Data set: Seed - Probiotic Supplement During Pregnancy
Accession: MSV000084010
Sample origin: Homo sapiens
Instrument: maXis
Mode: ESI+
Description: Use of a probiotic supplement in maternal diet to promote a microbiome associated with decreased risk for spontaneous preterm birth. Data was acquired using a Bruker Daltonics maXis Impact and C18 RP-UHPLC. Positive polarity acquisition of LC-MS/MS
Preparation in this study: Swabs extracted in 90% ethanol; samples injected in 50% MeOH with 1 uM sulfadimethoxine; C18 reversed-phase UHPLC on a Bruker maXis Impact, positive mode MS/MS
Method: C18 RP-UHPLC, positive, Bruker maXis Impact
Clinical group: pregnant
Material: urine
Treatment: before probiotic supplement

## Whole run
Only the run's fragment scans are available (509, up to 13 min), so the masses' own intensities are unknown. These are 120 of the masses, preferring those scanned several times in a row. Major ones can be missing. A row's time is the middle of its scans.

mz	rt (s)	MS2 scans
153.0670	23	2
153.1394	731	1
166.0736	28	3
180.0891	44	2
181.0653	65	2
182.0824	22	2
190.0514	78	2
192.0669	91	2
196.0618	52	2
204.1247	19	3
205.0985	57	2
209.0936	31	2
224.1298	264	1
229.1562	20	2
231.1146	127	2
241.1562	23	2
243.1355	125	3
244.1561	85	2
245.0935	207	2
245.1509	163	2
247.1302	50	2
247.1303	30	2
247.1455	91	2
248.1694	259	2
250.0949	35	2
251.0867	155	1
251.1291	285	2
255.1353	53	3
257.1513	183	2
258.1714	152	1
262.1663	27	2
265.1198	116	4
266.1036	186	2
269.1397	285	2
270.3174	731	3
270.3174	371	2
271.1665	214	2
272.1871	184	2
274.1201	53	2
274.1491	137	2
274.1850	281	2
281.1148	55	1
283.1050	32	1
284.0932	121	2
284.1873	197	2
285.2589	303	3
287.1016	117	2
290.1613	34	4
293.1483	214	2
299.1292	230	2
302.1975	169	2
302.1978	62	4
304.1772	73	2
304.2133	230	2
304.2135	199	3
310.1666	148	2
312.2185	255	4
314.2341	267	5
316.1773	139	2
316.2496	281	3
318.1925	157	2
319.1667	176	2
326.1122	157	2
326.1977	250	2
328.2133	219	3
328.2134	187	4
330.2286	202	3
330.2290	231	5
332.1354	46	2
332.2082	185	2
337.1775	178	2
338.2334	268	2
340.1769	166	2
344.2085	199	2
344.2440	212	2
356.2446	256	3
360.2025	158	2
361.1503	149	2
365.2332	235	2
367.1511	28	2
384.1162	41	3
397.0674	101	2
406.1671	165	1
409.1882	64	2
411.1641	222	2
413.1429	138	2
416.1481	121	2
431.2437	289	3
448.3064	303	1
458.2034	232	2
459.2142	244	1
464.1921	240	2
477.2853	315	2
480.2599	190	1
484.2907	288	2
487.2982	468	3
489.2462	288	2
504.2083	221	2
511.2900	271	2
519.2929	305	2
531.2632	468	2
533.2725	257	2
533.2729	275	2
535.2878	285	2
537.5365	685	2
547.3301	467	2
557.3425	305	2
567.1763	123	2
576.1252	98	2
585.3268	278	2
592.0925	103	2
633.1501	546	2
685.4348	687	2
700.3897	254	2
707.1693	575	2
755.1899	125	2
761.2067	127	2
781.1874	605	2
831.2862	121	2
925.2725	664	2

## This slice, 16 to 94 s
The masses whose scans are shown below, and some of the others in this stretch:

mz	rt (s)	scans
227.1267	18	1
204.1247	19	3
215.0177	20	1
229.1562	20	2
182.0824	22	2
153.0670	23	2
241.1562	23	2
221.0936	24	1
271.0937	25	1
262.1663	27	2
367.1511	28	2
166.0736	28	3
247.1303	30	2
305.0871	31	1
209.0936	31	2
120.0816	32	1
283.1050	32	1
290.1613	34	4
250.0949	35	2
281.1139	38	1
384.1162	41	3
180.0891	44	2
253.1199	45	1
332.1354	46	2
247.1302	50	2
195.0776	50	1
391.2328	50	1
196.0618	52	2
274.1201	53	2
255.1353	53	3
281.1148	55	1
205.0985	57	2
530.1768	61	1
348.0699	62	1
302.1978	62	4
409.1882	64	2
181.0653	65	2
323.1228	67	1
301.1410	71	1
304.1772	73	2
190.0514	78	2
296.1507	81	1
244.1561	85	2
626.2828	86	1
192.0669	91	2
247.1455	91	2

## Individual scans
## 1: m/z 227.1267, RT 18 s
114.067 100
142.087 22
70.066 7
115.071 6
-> The ion is C8H15N6O2+. Estimated probability 0.99.
Assigned peaks: 70.066 = C4H8N+; 114.067 = C4H8N3O+

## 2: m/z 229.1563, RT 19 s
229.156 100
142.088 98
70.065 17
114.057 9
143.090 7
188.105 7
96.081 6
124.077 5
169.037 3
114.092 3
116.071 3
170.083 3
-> Tentatively Tmap, CC(C(=O)N1CCCC1C(=O)[O-])[N+](C)(C)C (C11H21N2O3, [M]+). Estimated probability 0.65.
Assigned peaks: 70.065 = C4H8N+; 96.081 = C6H10N+; 114.057 = C5H8NO2+; 124.077 = C7H10NO+; 142.088 = C7H12NO2+ loss of C4H9NO; 229.156 = C11H21N2O3+ (precursor)
Ranked candidates: 0.65 Tmap, CC(C(=O)N1CCCC1C(=O)[O-])[N+](C)(C)C as [M]+; 0.03 C[N+](C)(C)CCC(=O)N1CCCC1C(=O)O as [M]+ (in silico); 0.32 other

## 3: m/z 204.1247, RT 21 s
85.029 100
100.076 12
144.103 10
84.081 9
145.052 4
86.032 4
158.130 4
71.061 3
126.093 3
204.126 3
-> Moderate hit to Acetylcarnitine, CC(=O)OC(CC(=O)O)C[N+](C)(C)C; C9H18NO4 as [M]+. The formula is firmer than the structure. Class: Fatty Acyls.
Assigned peaks: 85.029 = C4H5O2+; 144.103 = C7H14NO2+ loss of C2H4O2; 204.126 = C9H18NO4+ (precursor)

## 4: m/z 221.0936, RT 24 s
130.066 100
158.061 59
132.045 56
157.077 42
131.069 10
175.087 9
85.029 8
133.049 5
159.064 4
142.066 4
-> Likely formula C11H12N2O3 ([M+H]+, ion C11H13N2O3+). Estimated probability 0.98. Class: Indoles and derivatives.
Assigned peaks: 85.029 = C4H5O2+; 130.066 = C9H8N+ loss of C2H5NO3; 132.045 = C8H6NO+ loss of C3H7NO2; 157.077 = C10H9N2+ loss of CH2O2 + H2O; 158.061 = C10H8NO+ loss of CH5NO2; 175.087 = C10H11N2O+ loss of CH2O2
Ranked candidates for C11H12N2O3 [M+H]+: 0.39 Oxindolylalanine, NC(CC1C(=O)Nc2ccccc21)C(=O)O; 0.05 2-amino-3-(3-hydroxyindol-3-yl)propanoic acid, NC(CC1(O)C=Nc2ccccc21)C(=O)O; 0.04 2-(3-amino-2-oxo-3,4-dihydro-1H-quinolin-4-yl)acetic acid, NC1C(=O)Nc2ccccc2C1CC(=O)O; 0.03 NC1CC2(O)C(O)c3ccccc3N2C1=O (in silico); 0.49 other

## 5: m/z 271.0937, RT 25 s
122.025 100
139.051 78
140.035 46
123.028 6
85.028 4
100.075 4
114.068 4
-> Likely formula C11H14N2O6 ([M+H]+, ion C11H15N2O6+). Estimated probability 0.98.
Assigned peaks: 85.028 = C4H5O2+; 122.025 = C6H4NO2+; 139.051 = C6H7N2O2+; 140.035 = C6H6NO3+
Ranked candidates for C11H14N2O6 [M+H]+: 0.25 NC(=O)c1cccn(C2OC(CO)C(O)C2O)c1=O; 0.07 1 Beta-ribofuranosylpyridin-4-one 3-carboxamide, NC(=O)c1cn(C2OC(CO)C(O)C2O)ccc1=O; 0.68 other

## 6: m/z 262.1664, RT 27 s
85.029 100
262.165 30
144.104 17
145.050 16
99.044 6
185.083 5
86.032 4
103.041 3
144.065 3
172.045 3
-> The ion is C12H24NO5+. Estimated probability 1.00. Class: Fatty Acyls.
Assigned peaks: 85.029 = C4H5O2+; 99.044 = C5H7O2+; 145.050 = C6H9O4+; 185.083 = C9H13O4+; 262.165 = C12H24NO5+ (precursor)

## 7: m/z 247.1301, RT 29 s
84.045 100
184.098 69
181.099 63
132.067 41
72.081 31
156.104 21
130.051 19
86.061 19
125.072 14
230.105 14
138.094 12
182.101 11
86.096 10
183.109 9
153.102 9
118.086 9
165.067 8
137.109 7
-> Tentatively gamma-glutamylvaline, CC(C)C(NC(=O)CCC(N)C(=O)O)C(=O)O (C10H18N2O5, [M+H]+). Estimated probability 0.51. Class: Carboxylic acids and derivatives.
Assigned peaks: 72.081 = C4H10N+; 84.045 = C4H6NO+; 86.061 = C4H8NO+; 86.096 = C5H12N+; 118.086 = C5H12NO2+; 125.072 = C6H9N2O+; 130.051 = C5H8NO3+; 132.067 = C5H10NO3+; 137.109 = C8H13N2+; 153.102 = C8H13N2O+ loss of C2H6O4; 165.067 = C8H9N2O2+; 181.099 = C9H13N2O2+; 184.098 = C9H14NO3+ loss of CH5NO2; 230.105 = C10H16NO5+ loss of NH3
Ranked candidates for C10H18N2O5 [M+H]+: 0.51 gamma-glutamylvaline, CC(C)C(NC(=O)CCC(N)C(=O)O)C(=O)O; 0.04 2-amino-5-[[(1S)-1-carboxybutyl]amino]-5-oxopentanoic acid, CCCC(NC(=O)CCC(N)C(=O)O)C(=O)O; 0.03 H-glu-val-oh, CC(C)C(NC(=O)C(N)CCC(=O)O)C(=O)O; 0.42 other

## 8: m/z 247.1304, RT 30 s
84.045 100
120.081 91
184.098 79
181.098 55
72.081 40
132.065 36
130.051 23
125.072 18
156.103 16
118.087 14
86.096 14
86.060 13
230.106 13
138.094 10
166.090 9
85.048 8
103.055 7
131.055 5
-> Likely formula C10H18N2O5 ([M+H]+, ion C10H19N2O5+). Estimated probability 0.94. Class: Carboxylic acids and derivatives.
Assigned peaks: 72.081 = C4H10N+; 84.045 = C4H6NO+; 86.060 = C4H8NO+; 86.096 = C5H12N+; 103.055 = C8H7+; 118.087 = C5H12NO2+; 120.081 = C8H10N+; 125.072 = C6H9N2O+; 130.051 = C5H8NO3+; 132.065 = C5H10NO3+; 156.103 = C8H14NO2+ loss of C2H5NO3; 181.098 = C9H13N2O2+; 184.098 = C9H14NO3+ loss of CH5NO2
Ranked candidates for C10H18N2O5 [M+H]+: 0.23 gamma-glutamylvaline, CC(C)C(NC(=O)CCC(N)C(=O)O)C(=O)O; 0.04 2-amino-5-[[(1S)-1-carboxybutyl]amino]-5-oxopentanoic acid, CCCC(NC(=O)CCC(N)C(=O)O)C(=O)O; 0.73 other

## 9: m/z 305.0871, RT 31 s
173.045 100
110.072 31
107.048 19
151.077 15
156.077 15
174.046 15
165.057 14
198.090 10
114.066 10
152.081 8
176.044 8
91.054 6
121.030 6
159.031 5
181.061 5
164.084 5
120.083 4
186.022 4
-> Tentative composition C11H14N4NaO5+. Another ion of the same compound would help confirm this. Estimated probability 0.90.
Assigned peaks: 91.054 = C7H7+; 110.072 = C5H8N3+; 114.066 = C4H8N3O+; 120.083 = C8H10N+; 121.030 = C7H5O2+; 151.077 = C9H11O2+; 152.081 = C5H11N3NaO+; 156.077 = C6H10N3O2+; 164.084 = C8H10N3O+; 176.044 = C6H7N3NaO2+; 181.061 = C8H9N2O3+

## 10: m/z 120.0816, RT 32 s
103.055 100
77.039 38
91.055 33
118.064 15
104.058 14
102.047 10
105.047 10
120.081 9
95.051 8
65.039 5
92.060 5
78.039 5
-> The ion is C8H10N+. Estimated probability 1.00.
Assigned peaks: 65.039 = C5H5+ loss of C3H5N; 77.039 = C6H5+ loss of C2H5N; 91.055 = C7H7+ loss of CH3N; 103.055 = C8H7+ loss of NH3; 120.081 = C8H10N+ (precursor)

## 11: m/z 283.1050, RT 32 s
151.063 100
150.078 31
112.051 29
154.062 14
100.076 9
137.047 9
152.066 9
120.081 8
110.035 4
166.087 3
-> Likely formula C11H14N4O5 ([M+H]+, ion C11H15N4O5+). Estimated probability 0.97.
Assigned peaks: 100.076 = C5H10NO+; 110.035 = C4H4N3O+; 112.051 = C4H6N3O+; 120.081 = C8H10N+; 137.047 = C5H5N4O+; 151.063 = C6H7N4O+; 154.062 = C6H8N3O2+
Ranked candidates for C11H14N4O5 [M+H]+: 0.10 6-O-methylinosine, COc1ncnc2c1ncn2C1OC(CO)C(O)C1O; 0.09 1-Methylinosine, Cn1cnc2c(ncn2C2OC(CO)C(O)C2O)c1=O; 0.81 other

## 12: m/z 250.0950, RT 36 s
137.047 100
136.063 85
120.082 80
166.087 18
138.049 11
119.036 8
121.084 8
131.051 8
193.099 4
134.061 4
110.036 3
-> Fragments with one fitting formula: 120.082 C8H10N+. Possible markers: 120.082 (phenylalanine immonium). No formula scored well. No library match.

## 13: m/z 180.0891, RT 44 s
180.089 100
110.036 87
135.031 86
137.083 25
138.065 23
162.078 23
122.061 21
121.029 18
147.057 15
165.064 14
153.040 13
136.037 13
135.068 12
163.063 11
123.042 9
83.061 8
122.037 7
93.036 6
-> Likely formula C7H9N5O ([M+H]+, ion C7H10N5O+). Estimated probability 0.98. Class: Imidazopyrimidines.
Assigned peaks: 83.061 = C4H7N2+ loss of C3H3N3O; 110.036 = C4H4N3O+ loss of C3H6N2; 122.037 = C5H4N3O+ loss of C2H6N2; 135.031 = C5H3N4O+ loss of C2H7N; 135.068 = C6H7N4+ loss of CH3NO; 137.083 = C6H9N4+ loss of HNCO; 162.078 = C7H8N5+ loss of H2O; 163.063 = C7H7N4O+ loss of NH3; 180.089 = C7H10N5O+ (precursor)
Ranked candidates for C7H9N5O [M+H]+: 0.32 CN(C)c1nc2nc[nH]c2c(=O)[nH]1; 0.68 other

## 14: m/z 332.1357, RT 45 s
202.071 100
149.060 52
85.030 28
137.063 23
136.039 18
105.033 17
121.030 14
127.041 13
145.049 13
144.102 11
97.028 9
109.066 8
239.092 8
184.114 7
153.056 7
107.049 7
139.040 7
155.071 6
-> The ion is C14H22NO8+. Estimated probability 0.96. Class: Organooxygen compounds. This scan alone may not settle the call.
Assigned peaks: 97.028 = C5H5O2+; 105.033 = C7H5O+; 107.049 = C7H7O+; 109.066 = C7H9O+; 121.030 = C7H5O2+; 139.040 = C7H7O3+; 149.060 = C9H9O2+; 153.056 = C8H9O3+; 155.071 = C8H11O3+; 184.114 = C13H14N+; 202.071 = C8H12NO5+; 239.092 = C12H15O5+ loss of C2H7NO3

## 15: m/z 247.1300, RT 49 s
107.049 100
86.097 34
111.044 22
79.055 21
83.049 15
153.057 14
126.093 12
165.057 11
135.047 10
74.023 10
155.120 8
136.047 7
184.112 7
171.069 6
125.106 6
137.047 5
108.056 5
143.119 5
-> Likely formula C10H18N2O5 ([M+H]+, ion C10H19N2O5+). Estimated probability 0.80.
Assigned peaks: 74.023 = C2H4NO2+; 79.055 = C6H7+; 83.049 = C5H7O+; 86.097 = C5H12N+; 107.049 = C7H7O+; 111.044 = C6H7O2+; 126.093 = C7H12NO+; 143.119 = C7H15N2O+; 155.120 = C8H15N2O+ loss of C2H4O4

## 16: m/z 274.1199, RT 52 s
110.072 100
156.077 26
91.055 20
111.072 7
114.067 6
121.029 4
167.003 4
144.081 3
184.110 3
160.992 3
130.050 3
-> Likely formula C14H15N3O3 ([M+H]+, ion C14H16N3O3+). Estimated probability 0.96. Class: Carboxylic acids and derivatives.
Assigned peaks: 91.055 = C7H7+; 110.072 = C5H8N3+; 114.067 = C4H8N3O+; 121.029 = C7H5O2+; 156.077 = C6H10N3O2+
Ranked candidates for C14H15N3O3 [M+H]+: 0.48 O=C(Cc1ccccc1)NC(Cc1cnc[nH]1)C(=O)O; 0.52 other

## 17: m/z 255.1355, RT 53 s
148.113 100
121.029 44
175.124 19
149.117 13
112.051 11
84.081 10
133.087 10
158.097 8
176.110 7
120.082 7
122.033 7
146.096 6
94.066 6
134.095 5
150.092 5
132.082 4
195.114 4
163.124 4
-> Likely formula C12H18N2O4 ([M+H]+, ion C12H19N2O4+). Estimated probability 0.87.
Assigned peaks: 84.081 = C5H10N+; 94.066 = C6H8N+; 120.082 = C8H10N+; 121.029 = C7H5O2+; 132.082 = C9H10N+; 133.087 = C6H13O3+; 146.096 = C10H12N+; 148.113 = C10H14N+; 150.092 = C9H12NO+; 158.097 = C11H12N+; 175.124 = C11H15N2+ loss of CH4O4; 195.114 = C10H15N2O2+ loss of C2H4O2

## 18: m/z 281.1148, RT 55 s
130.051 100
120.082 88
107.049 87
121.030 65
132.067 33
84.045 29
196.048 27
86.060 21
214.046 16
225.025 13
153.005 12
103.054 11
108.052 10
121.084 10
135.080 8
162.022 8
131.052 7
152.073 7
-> Likely formula C13H16N2O5 ([M+H]+, ion C13H17N2O5+). Estimated probability 0.96. Class: Carboxylic acids and derivatives.
Assigned peaks: 84.045 = C4H6NO+; 86.060 = C4H8NO+; 103.054 = C8H7+; 107.049 = C7H7O+; 120.082 = C8H10N+; 121.030 = C7H5O2+; 130.051 = C5H8NO3+; 132.067 = C5H10NO3+; 135.080 = C9H11O+; 152.073 = C8H10NO2+
Ranked candidates for C13H16N2O5 [M+H]+: 0.07 3-hydroxyphenylacetoylglutamine, NC(=O)CCC(NC(=O)Cc1cccc(O)c1)C(=O)O; 0.04 NC(=O)CCC(NC(=O)Cc1ccc(O)cc1)C(=O)O (in silico); 0.89 other

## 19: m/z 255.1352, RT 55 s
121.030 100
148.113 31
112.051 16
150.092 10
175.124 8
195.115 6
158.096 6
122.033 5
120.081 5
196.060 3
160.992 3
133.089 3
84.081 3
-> Tentative composition C12H19N2O4+. Estimated probability 0.78.
Assigned peaks: 120.081 = C8H10N+; 121.030 = C7H5O2+; 148.113 = C10H14N+; 150.092 = C9H12NO+; 158.096 = C11H12N+; 175.124 = C11H15N2+ loss of CH4O4; 195.115 = C10H15N2O2+ loss of C2H4O2

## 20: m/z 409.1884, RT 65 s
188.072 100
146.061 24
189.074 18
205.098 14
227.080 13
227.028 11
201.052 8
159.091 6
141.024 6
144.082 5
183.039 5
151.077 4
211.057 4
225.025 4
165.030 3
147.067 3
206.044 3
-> The ion is C22H25N4O4+. Estimated probability 0.99. Class: Indoles and derivatives.
Assigned peaks: 144.082 = C10H10N+; 146.061 = C9H8NO+; 151.077 = C9H11O2+; 159.091 = C10H11N2+; 188.072 = C11H10NO2+; 205.098 = C11H13N2O2+; 227.080 = C8H11N4O4+

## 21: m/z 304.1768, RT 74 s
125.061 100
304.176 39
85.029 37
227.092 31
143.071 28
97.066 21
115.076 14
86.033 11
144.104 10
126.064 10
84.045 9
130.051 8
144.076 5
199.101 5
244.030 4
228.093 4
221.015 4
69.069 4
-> The ion is C14H26NO6+. Estimated probability 1.00. Class: Fatty Acyls.
Assigned peaks: 69.069 = C5H9+; 84.045 = C4H6NO+; 85.029 = C4H5O2+; 97.066 = C6H9O+; 115.076 = C6H11O2+; 125.061 = C7H9O2+; 130.051 = C5H8NO3+; 143.071 = C7H11O3+; 227.092 = C11H15O5+; 304.176 = C14H26NO6+ (precursor)

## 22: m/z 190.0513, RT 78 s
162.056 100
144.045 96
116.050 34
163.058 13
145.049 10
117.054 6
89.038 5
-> Likely Kynurenic acid, O=C(O)c1cc(=O)c2ccccc2[nH]1 (C10H7NO3, [M+H]+). Estimated probability 0.78. Class: Quinolines and derivatives.
Assigned peaks: 89.038 = C7H5+; 116.050 = C8H6N+ loss of C2H2O3; 144.045 = C9H6NO+ loss of CH2O2; 162.056 = C9H8NO2+ loss of CO
Ranked candidates for C10H7NO3 [M+H]+: 0.78 Kynurenic acid, O=C(O)c1cc(=O)c2ccccc2[nH]1; 0.05 8-hydroxy-2-quinolinecarboxylic acid, O=C(O)c1ccc2cccc(O)c2n1; 0.17 other

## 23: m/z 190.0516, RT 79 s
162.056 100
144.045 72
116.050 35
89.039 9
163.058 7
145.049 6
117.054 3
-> Likely Kynurenic acid, O=C(O)c1cc(=O)c2ccccc2[nH]1 (C10H7NO3, [M+H]+). Estimated probability 0.79. Class: Quinolines and derivatives.
Assigned peaks: 89.039 = C7H5+; 116.050 = C8H6N+ loss of C2H2O3; 144.045 = C9H6NO+ loss of CH2O2; 162.056 = C9H8NO2+ loss of CO
Ranked candidates for C10H7NO3 [M+H]+: 0.79 Kynurenic acid, O=C(O)c1cc(=O)c2ccccc2[nH]1; 0.05 8-hydroxy-2-quinolinecarboxylic acid, O=C(O)c1ccc2cccc(O)c2n1; 0.16 other

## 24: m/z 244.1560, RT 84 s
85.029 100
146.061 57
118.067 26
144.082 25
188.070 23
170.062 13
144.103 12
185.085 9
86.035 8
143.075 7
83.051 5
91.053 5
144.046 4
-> The ion is C12H22NO4+. Estimated probability 0.94. Class: Fatty Acyls.
Assigned peaks: 85.029 = C4H5O2+; 118.067 = C8H8N+; 144.082 = C10H10N+; 144.103 = C7H14NO2+; 146.061 = C9H8NO+

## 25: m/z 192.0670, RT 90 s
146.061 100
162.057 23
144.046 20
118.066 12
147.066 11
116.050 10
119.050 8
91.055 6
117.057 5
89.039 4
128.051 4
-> Likely formula C10H9NO3 ([M+H]+, ion C10H10NO3+). Estimated probability 0.99. Class: Indoles and derivatives.
Assigned peaks: 91.055 = C7H7+; 116.050 = C8H6N+ loss of C2H4O3; 118.066 = C8H8N+ loss of C2H2O3; 119.050 = C8H7O+ loss of C2H3NO2; 144.046 = C9H6NO+ loss of CH4O2; 146.061 = C9H8NO+ loss of CH2O2; 162.057 = C9H8NO2+ loss of CH2O

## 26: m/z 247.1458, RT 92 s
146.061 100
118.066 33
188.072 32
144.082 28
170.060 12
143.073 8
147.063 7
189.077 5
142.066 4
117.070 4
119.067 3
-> The ion is C14H19N2O2+. Estimated probability 1.00. Class: Carboxylic acids and derivatives.
Assigned peaks: 118.066 = C8H8N+; 142.066 = C10H8N+; 144.082 = C10H10N+; 146.061 = C9H8NO+; 170.060 = C11H8NO+; 188.072 = C11H10NO2+ loss of C3H9N

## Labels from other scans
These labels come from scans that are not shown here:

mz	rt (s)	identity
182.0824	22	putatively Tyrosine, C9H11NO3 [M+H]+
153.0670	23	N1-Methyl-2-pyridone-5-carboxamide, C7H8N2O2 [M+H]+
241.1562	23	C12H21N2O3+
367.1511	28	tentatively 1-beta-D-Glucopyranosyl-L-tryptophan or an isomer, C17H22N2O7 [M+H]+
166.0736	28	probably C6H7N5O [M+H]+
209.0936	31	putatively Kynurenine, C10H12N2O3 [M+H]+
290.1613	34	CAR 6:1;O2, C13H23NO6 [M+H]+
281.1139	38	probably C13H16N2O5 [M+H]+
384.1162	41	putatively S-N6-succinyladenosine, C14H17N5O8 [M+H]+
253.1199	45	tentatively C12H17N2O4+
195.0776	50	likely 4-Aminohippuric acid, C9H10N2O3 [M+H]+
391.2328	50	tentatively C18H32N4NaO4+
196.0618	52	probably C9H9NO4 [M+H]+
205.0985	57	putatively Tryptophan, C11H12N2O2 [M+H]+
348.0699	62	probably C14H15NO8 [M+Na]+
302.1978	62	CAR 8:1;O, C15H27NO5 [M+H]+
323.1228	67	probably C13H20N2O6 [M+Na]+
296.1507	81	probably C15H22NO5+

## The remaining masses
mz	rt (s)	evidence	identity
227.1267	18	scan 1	C8H15N6O2+
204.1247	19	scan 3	tentatively Acetylcarnitine or an isomer, C9H18NO4 [M]+
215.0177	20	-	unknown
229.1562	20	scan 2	tentatively Tmap, C11H21N2O3 [M]+
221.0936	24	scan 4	probably C11H12N2O3 [M+H]+
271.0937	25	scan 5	probably C11H14N2O6 [M+H]+
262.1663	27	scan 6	C12H24NO5+
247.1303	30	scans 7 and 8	tentatively gamma-glutamylvaline, C10H18N2O5 [M+H]+
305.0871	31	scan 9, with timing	probably [M+Na]+ of the molecule that gives 283.1050 (C11H14N4O5)
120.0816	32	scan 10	C8H10N+
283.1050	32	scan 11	probably C11H14N4O5 [M+H]+
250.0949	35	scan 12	unknown
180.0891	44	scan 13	probably C7H9N5O [M+H]+
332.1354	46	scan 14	probably C14H22NO8+
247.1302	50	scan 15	probably C10H18N2O5 [M+H]+
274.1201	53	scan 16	probably C14H15N3O3 [M+H]+
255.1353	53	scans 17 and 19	probably C12H18N2O4 [M+H]+
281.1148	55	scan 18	probably C13H16N2O5 [M+H]+
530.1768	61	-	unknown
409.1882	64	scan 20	C22H25N4O4+
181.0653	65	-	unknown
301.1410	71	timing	probably [M+H]+ of the molecule that gives 323.1228 (C13H20N2O6)
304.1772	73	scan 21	C14H26NO6+
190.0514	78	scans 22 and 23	likely Kynurenic acid, C10H7NO3 [M+H]+
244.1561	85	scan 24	C12H22NO4+
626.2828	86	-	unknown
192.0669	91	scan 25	probably C10H9NO3 [M+H]+
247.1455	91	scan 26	C14H19N2O2+

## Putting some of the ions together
- At 32 s, 2 masses probably come from one molecule, C11H14N4O5: 283.1050 [M+H]+ and 305.0871 [M+Na]+.
- At 67 s, 2 masses probably come from one molecule, C13H20N2O6: 323.1228 [M+Na]+ and 301.1410 [M+H]+.